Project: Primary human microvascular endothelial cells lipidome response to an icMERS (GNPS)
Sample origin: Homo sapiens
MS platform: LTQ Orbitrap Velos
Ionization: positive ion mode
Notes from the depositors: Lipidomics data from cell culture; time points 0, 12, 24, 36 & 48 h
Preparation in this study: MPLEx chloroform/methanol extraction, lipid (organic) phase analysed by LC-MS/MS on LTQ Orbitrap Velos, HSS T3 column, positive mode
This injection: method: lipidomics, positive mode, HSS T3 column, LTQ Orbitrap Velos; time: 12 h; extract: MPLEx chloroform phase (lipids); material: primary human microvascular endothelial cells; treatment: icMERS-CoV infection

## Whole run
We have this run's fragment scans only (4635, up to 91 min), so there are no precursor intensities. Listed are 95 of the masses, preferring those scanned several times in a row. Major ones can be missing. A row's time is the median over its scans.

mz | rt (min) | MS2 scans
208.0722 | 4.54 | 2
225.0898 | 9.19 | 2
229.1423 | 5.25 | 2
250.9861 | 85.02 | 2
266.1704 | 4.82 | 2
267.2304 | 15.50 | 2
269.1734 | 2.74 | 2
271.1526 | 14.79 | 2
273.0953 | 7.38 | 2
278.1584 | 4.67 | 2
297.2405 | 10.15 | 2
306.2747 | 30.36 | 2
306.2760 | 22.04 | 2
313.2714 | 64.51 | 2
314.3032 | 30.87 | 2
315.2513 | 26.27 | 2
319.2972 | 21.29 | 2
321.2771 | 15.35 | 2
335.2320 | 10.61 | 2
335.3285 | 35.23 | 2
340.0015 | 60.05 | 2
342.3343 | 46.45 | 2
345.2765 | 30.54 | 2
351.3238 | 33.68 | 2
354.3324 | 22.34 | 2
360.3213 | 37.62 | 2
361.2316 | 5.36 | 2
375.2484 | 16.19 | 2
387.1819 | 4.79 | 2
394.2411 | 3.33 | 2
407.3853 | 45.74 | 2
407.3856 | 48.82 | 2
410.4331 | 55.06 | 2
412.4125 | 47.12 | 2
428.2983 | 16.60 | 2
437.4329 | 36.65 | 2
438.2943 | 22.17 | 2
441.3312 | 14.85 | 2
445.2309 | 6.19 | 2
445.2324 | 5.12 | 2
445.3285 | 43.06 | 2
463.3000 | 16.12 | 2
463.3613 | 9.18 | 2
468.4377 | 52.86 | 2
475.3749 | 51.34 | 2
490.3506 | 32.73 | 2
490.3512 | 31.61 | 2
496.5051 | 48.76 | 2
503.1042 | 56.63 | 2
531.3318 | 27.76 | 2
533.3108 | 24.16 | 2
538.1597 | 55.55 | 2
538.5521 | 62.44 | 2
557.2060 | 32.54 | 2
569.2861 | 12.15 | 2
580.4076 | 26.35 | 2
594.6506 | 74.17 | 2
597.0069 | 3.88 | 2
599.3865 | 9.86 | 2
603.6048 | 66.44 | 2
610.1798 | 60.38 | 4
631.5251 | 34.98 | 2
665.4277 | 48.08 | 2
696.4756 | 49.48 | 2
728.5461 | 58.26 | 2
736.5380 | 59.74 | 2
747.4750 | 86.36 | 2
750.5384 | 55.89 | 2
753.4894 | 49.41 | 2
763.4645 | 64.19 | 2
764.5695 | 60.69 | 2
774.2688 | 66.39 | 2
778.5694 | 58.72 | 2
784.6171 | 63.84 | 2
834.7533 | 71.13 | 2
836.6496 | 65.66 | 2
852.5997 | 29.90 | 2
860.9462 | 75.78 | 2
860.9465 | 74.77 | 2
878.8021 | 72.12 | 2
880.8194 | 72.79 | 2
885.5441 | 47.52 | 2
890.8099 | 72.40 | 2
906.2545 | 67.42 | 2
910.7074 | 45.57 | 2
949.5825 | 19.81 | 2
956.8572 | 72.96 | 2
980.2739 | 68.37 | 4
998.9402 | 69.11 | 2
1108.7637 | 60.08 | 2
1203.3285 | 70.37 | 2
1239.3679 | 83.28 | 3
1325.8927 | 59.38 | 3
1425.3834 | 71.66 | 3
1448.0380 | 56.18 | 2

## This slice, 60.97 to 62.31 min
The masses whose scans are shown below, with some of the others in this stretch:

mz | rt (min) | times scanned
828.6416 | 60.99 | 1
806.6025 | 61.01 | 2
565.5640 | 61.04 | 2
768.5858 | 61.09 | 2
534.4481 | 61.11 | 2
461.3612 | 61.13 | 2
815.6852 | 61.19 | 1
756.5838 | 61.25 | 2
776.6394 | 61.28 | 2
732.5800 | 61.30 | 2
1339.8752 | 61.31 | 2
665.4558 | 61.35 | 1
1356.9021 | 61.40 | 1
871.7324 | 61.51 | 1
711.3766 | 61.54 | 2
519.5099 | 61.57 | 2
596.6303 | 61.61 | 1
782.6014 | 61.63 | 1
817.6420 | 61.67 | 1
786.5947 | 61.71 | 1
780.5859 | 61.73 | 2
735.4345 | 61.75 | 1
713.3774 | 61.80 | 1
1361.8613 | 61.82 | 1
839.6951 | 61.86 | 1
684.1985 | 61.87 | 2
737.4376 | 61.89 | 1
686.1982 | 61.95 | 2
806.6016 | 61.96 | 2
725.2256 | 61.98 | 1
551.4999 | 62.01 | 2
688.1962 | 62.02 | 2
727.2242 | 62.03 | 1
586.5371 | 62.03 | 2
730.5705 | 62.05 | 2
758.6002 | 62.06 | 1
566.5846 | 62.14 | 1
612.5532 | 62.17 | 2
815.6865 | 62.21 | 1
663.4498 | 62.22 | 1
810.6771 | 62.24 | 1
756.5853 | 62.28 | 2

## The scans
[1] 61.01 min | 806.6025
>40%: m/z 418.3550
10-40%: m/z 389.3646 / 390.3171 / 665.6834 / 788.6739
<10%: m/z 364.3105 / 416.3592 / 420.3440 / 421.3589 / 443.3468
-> Ion formula C47H85NO7P+; adduct and structure open. Likely class: Glycerophospholipids. This scan alone may not settle the call.
Peaks:
m/z 389.3646 C26H47NO+•

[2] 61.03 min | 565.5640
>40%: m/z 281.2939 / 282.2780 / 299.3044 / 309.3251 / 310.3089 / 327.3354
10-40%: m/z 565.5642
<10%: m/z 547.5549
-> [M+H]+ of C36H72N2O2; probably N-[2-(hexadecanoylamino)ethyl]octadecanamide, CCCCCCCCCCCCCCCCCC(=O)NCCNC(=O)CCCCCCCCCCCCCCC or a near isomer. Likely class: Fatty Acyls.
Peaks:
m/z 281.2939 C18H37N2+
m/z 282.2780 C18H36NO+
m/z 299.3044 C18H39N2O+
m/z 309.3251 C20H41N2+
m/z 310.3089 C20H40NO+
m/z 327.3354 C20H43N2O+
m/z 547.5549 C36H71N2O+
m/z 565.5642 C36H73N2O2+ (precursor)

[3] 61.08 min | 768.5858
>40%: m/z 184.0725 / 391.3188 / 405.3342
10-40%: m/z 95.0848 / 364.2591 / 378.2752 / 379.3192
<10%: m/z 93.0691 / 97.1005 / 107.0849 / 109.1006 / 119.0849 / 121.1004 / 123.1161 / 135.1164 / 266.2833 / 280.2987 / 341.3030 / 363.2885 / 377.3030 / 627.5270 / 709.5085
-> Tentative composition C44H83NO7P+.
Peaks:
m/z 93.0691 C7H9+
m/z 95.0848 C7H11+
m/z 107.0849 C8H11+
m/z 109.1006 C8H13+
m/z 121.1004 C9H13+
m/z 135.1164 C10H15+
m/z 184.0725 C5H15NO4P+
m/z 266.2833 C18H36N+
m/z 280.2987 C19H38N+
m/z 341.3030 C21H41O3+
m/z 363.2885 C23H39O3+
m/z 364.2591 C18H39NO4P+
m/z 377.3030 C24H41O3+
m/z 378.2752 C19H41NO4P+
m/z 379.3192 C24H43O3+
m/z 391.3188 C25H43O3+
m/z 405.3342 C26H45O3+

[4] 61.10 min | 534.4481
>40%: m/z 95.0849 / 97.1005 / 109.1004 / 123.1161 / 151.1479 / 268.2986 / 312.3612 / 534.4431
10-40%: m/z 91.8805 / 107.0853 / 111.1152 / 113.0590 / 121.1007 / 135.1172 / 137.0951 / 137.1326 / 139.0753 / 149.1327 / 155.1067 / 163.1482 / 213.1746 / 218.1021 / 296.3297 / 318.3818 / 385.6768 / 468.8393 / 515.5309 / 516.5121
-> Ion formula C33H60NO4+; adduct and structure open.
Peaks:
m/z 95.0849 C7H11+
m/z 97.1005 C7H13+
m/z 107.0853 C8H11+
m/z 109.1004 C8H13+
m/z 113.0590 C6H9O2+
m/z 121.1007 C9H13+
m/z 123.1161 C9H15+
m/z 137.0951 C9H13O+
m/z 137.1326 C10H17+
m/z 139.0753 C8H11O2+
m/z 149.1327 C11H17+
m/z 151.1479 C11H19+
m/z 155.1067 C9H15O2+
m/z 163.1482 C12H19+
m/z 268.2986 C18H38N+
m/z 296.3297 C20H42N+
m/z 312.3612 C21H46N+
m/z 534.4431 C33H60NO4+ (precursor)

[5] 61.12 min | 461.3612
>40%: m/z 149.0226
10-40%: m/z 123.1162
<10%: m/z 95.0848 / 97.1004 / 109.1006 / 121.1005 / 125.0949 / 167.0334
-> Ion formula C29H49O4+; adduct and structure open.
Peaks:
m/z 95.0848 C7H11+
m/z 97.1004 C7H13+
m/z 109.1006 C8H13+
m/z 123.1162 C9H15+
m/z 125.0949 C8H13O+
m/z 149.0226 C8H5O3+

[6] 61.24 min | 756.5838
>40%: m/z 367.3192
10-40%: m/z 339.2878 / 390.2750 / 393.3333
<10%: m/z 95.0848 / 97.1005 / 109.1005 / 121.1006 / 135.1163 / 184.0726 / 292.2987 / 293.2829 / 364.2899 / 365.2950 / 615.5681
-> Ion formula C43H83NO7P+; adduct and structure open. Likely class: Glycerophospholipids.
Peaks:
m/z 95.0848 C7H11+
m/z 184.0726 C5H15NO4P+
m/z 292.2987 C20H38N+
m/z 339.2878 C21H39O3+
m/z 367.3192 C23H43O3+
m/z 390.2750 C20H41NO4P+
m/z 393.3333 C25H45O3+

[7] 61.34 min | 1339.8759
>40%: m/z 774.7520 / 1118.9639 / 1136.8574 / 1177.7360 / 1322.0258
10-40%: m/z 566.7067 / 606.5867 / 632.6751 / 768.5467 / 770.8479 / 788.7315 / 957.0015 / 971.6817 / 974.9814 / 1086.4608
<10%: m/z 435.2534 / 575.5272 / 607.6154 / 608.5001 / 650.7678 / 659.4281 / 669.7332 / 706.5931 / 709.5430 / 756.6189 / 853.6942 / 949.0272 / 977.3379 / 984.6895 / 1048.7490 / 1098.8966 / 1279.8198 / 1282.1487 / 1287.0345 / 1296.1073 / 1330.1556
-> Tentative composition C68H127N2O23+. This ion alone may not settle the call. Some main peaks are unassigned, so the spectrum may be mixed.

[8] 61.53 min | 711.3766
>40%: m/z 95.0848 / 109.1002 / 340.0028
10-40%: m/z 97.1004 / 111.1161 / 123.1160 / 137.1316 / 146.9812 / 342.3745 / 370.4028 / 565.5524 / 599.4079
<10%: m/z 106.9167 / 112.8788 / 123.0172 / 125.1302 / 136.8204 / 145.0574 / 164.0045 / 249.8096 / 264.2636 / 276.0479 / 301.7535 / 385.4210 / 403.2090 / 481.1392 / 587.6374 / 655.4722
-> Fragments with one fitting formula: 137.1316 C10H17+, 123.1160 C9H15+, 111.1161 C8H15+, 109.1002 C8H13+, 97.1004 C7H13+, 95.0848 C7H11+. Formula: undetermined. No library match.

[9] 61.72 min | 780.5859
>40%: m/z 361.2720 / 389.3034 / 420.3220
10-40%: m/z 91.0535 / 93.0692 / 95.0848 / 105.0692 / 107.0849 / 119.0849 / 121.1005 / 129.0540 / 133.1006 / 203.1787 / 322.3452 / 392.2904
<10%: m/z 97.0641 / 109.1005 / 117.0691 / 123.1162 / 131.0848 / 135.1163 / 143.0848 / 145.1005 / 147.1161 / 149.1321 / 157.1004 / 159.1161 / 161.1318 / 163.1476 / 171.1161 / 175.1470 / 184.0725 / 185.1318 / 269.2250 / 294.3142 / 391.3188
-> Ion formula C45H83NO7P+; adduct and structure open. Likely class: Glycerophospholipids.
Peaks:
m/z 91.0535 C7H7+
m/z 93.0692 C7H9+
m/z 95.0848 C7H11+
m/z 105.0692 C8H9+
m/z 107.0849 C8H11+
m/z 109.1005 C8H13+
m/z 117.0691 C9H9+
m/z 119.0849 C9H11+
m/z 121.1005 C9H13+
m/z 129.0540 C6H9O3+
m/z 131.0848 C10H11+
m/z 133.1006 C10H13+
m/z 135.1163 C10H15+
m/z 145.1005 C11H13+
m/z 147.1161 C11H15+
m/z 157.1004 C12H13+
m/z 159.1161 C12H15+
m/z 161.1318 C12H17+
m/z 171.1161 C13H15+
m/z 175.1470 C13H19+
m/z 185.1318 C14H17+
m/z 203.1787 C15H23+
m/z 269.2250 C20H29+
m/z 294.3142 C20H40N+
m/z 322.3452 C22H44N+
m/z 361.2720 C23H37O3+
m/z 389.3034 C25H41O3+
m/z 391.3188 C25H43O3+
m/z 392.2904 C20H43NO4P+
m/z 420.3220 C22H47NO4P+

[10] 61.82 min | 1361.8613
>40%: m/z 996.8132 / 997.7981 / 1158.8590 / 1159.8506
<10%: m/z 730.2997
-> [M+Na]+ of C68H126N2O23; a weak lead is CCCCCCCCCCCCCC=CC(O)C(COC1OC(CO)C(OC2OC(CO)C(OC3OC(CO)C(O)C(O)C3NC(C)=O)C(OC3OC(CO)C(O)C(O)C3O)C2O)C(O)C1O)NC(=O)CCCCCCCCCCCCCCCCCCCCCCC or something close to it. This scan alone may not settle the call.
Peaks:
m/z 996.8132 C60H111NNaO8+

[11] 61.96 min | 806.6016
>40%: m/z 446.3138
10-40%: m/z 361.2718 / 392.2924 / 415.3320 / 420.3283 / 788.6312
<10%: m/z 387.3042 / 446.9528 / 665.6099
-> Tentative composition C47H85NO7P+. Likely class: Glycerophospholipids.
Peaks:
m/z 361.2718 C23H37O3+
m/z 387.3042 C29H39+
m/z 392.2924 C27H38NO+
m/z 415.3320 C24H48O3P+

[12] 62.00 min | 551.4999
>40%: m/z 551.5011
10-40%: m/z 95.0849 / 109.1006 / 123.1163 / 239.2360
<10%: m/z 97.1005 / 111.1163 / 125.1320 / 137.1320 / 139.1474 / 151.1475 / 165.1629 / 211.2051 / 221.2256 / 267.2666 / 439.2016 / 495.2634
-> Ion formula C35H67O4+; adduct and structure open. Likely class: Glycerolipids.
Peaks:
m/z 95.0849 C7H11+
m/z 97.1005 C7H13+
m/z 109.1006 C8H13+
m/z 111.1163 C8H15+
m/z 123.1163 C9H15+
m/z 125.1320 C9H17+
m/z 137.1320 C10H17+
m/z 151.1475 C11H19+
m/z 165.1629 C12H21+
m/z 211.2051 C14H27O+
m/z 221.2256 C16H29+
m/z 239.2360 C16H31O+
m/z 267.2666 C18H35O+
m/z 551.5011 C35H67O4+ (precursor)

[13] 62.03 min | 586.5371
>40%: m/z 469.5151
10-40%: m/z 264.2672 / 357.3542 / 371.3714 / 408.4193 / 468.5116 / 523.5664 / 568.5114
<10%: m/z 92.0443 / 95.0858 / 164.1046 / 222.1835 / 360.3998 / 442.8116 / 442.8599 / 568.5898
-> Tentative composition C35H72NO5+.

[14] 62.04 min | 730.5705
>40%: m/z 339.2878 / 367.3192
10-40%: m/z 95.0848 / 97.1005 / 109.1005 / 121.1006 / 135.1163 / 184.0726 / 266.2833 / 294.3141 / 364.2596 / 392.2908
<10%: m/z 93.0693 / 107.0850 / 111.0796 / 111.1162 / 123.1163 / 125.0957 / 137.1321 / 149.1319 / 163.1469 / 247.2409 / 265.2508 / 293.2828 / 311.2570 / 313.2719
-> Ion formula C41H81NO7P+; adduct and structure open.
Peaks:
m/z 95.0848 C7H11+
m/z 97.1005 C7H13+
m/z 107.0850 C8H11+
m/z 109.1005 C8H13+
m/z 111.1162 C8H15+
m/z 121.1006 C9H13+
m/z 123.1163 C9H15+
m/z 135.1163 C10H15+
m/z 149.1319 C11H17+
m/z 163.1469 C12H19+
m/z 184.0726 C5H15NO4P+
m/z 247.2409 C18H31+
m/z 266.2833 C18H36N+
m/z 294.3141 C20H40N+
m/z 311.2570 C19H35O3+
m/z 313.2719 C19H37O3+
m/z 339.2878 C21H39O3+
m/z 364.2596 C18H39NO4P+
m/z 367.3192 C23H43O3+
m/z 392.2908 C20H43NO4P+

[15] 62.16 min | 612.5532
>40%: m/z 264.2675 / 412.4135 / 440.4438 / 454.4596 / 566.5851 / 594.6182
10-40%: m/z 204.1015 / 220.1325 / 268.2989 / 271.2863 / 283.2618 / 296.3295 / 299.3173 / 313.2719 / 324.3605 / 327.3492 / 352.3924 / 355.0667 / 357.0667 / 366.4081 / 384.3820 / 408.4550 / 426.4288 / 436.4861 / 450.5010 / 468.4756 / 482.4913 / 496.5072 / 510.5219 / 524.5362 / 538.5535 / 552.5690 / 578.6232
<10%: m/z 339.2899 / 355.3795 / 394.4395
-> Ion formula C37H74NO5+; adduct and structure open.
Peaks:
m/z 220.1325 C13H18NO2+
m/z 264.2675 C18H34N+
m/z 268.2989 C18H38N+
m/z 283.2618 C18H35O2+
m/z 296.3295 C20H42N+
m/z 313.2719 C19H37O3+
m/z 324.3605 C22H46N+
m/z 352.3924 C24H50N+
m/z 366.4081 C25H52N+
m/z 384.3820 C24H50NO2+
m/z 394.4395 C27H56N+
m/z 408.4550 C28H58N+
m/z 412.4135 C26H54NO2+
m/z 426.4288 C27H56NO2+
m/z 436.4861 C30H62N+
m/z 440.4438 C28H58NO2+
m/z 450.5010 C31H64N+
m/z 454.4596 C29H60NO2+
m/z 468.4756 C30H62NO2+
m/z 482.4913 C31H64NO2+
m/z 496.5072 C32H66NO2+
m/z 510.5219 C33H68NO2+
m/z 524.5362 C34H70NO2+
m/z 538.5535 C35H72NO2+

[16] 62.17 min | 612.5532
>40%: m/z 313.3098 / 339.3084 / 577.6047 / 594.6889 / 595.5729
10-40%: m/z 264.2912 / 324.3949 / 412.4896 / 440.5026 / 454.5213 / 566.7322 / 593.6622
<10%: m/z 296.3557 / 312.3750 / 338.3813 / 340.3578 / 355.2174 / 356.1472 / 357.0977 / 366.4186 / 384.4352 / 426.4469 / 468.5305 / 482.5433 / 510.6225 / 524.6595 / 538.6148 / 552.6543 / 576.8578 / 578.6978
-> Tentative composition C37H74NO5+. Some main peaks are unassigned, so the spectrum may be mixed.

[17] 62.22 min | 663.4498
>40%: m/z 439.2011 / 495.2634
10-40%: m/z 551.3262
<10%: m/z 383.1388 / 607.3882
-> [M+H]+, C42H63O4P, CC(C)(C)c1ccc(OP(=O)(Oc2ccc(C(C)(C)C)cc2C(C)(C)C)Oc2ccc(C(C)(C)C)cc2C(C)(C)C)c(C(C)(C)C)c1, Tris(2,4-di-tert-butylphenyl)phosphate [level 2].
Peaks:
m/z 383.1388 C22H24O4P+
m/z 439.2011 C26H32O4P+
m/z 495.2634 C30H40O4P+
m/z 551.3262 C34H48O4P+
m/z 607.3882 C38H56O4P+

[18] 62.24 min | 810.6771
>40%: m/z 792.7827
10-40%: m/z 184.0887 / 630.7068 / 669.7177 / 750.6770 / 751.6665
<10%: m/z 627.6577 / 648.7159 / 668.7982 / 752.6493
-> Tentative composition C48H92NO8+.

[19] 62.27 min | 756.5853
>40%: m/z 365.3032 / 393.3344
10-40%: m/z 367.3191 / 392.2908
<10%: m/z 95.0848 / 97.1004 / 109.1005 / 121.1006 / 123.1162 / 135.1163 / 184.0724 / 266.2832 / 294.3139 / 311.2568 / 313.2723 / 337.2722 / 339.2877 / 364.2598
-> Ion formula C43H83NO7P+; adduct and structure open. Likely class: Glycerophospholipids.
Peaks:
m/z 95.0848 C7H11+
m/z 109.1005 C8H13+
m/z 121.1006 C9H13+
m/z 266.2832 C18H36N+
m/z 294.3139 C20H40N+
m/z 311.2568 C19H35O3+
m/z 337.2722 C21H37O3+
m/z 364.2598 C18H39NO4P+
m/z 365.3032 C23H41O3+
m/z 367.3191 C23H43O3+
m/z 392.2908 C20H43NO4P+
m/z 393.3344 C25H45O3+

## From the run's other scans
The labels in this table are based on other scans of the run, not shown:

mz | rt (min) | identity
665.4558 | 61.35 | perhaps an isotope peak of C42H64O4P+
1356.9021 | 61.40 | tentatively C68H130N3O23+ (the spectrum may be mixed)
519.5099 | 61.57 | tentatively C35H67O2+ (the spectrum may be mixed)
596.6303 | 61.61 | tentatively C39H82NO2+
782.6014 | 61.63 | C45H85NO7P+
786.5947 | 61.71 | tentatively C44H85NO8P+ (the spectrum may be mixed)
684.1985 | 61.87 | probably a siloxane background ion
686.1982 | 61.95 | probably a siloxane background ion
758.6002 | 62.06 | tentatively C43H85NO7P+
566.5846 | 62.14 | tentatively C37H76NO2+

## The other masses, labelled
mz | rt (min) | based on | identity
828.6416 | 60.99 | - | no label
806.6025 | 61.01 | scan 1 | probably C47H85NO7P+
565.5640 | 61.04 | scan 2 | likely N-[2-(hexadecanoylamino)ethyl]octadecanamide or an isomer, C36H72N2O2 [M+H]+, usually a lab contaminant
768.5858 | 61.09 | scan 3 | tentatively C44H83NO7P+
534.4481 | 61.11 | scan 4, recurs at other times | C33H60NO4+ (perhaps background, or a peak's tail)
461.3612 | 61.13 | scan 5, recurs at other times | C29H49O4+ (perhaps background, or a peak's tail)
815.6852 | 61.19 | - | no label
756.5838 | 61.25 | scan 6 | C43H83NO7P+
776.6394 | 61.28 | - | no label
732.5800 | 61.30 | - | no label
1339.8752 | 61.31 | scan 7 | tentatively C68H127N2O23+ (the spectrum may be mixed)
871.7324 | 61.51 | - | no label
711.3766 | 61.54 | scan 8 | no label
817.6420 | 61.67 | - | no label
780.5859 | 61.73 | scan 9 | C45H83NO7P+
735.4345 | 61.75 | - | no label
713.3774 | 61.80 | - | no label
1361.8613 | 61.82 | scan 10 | tentatively CCCCCCCCCCCCCC=CC(O)C(COC1OC(CO)C(OC2OC(CO)C(OC3OC(CO)C(O)C(O)C3NC(C)=O)C(OC3OC(CO)C(O)C(O)C3O)C2O)C(O)C1O)NC(=O)CCCCCCCCCCCCCCCCCCCCCCC or an isomer, C68H126N2O23 [M+Na]+
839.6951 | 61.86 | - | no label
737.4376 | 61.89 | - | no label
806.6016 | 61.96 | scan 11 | tentatively C47H85NO7P+
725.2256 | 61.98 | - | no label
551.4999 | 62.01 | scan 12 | C35H67O4+
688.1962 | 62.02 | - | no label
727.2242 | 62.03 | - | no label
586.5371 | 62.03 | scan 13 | tentatively C35H72NO5+
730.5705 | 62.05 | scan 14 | C41H81NO7P+
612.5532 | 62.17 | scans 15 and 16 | C37H74NO5+
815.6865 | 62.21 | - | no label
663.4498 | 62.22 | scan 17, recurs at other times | putatively Tris(2,4-di-tert-butylphenyl)phosphate, C42H63O4P [M+H]+, usually a lab contaminant (perhaps background, or a peak's tail)
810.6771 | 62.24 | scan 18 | tentatively C48H92NO8+
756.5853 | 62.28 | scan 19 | C43H83NO7P+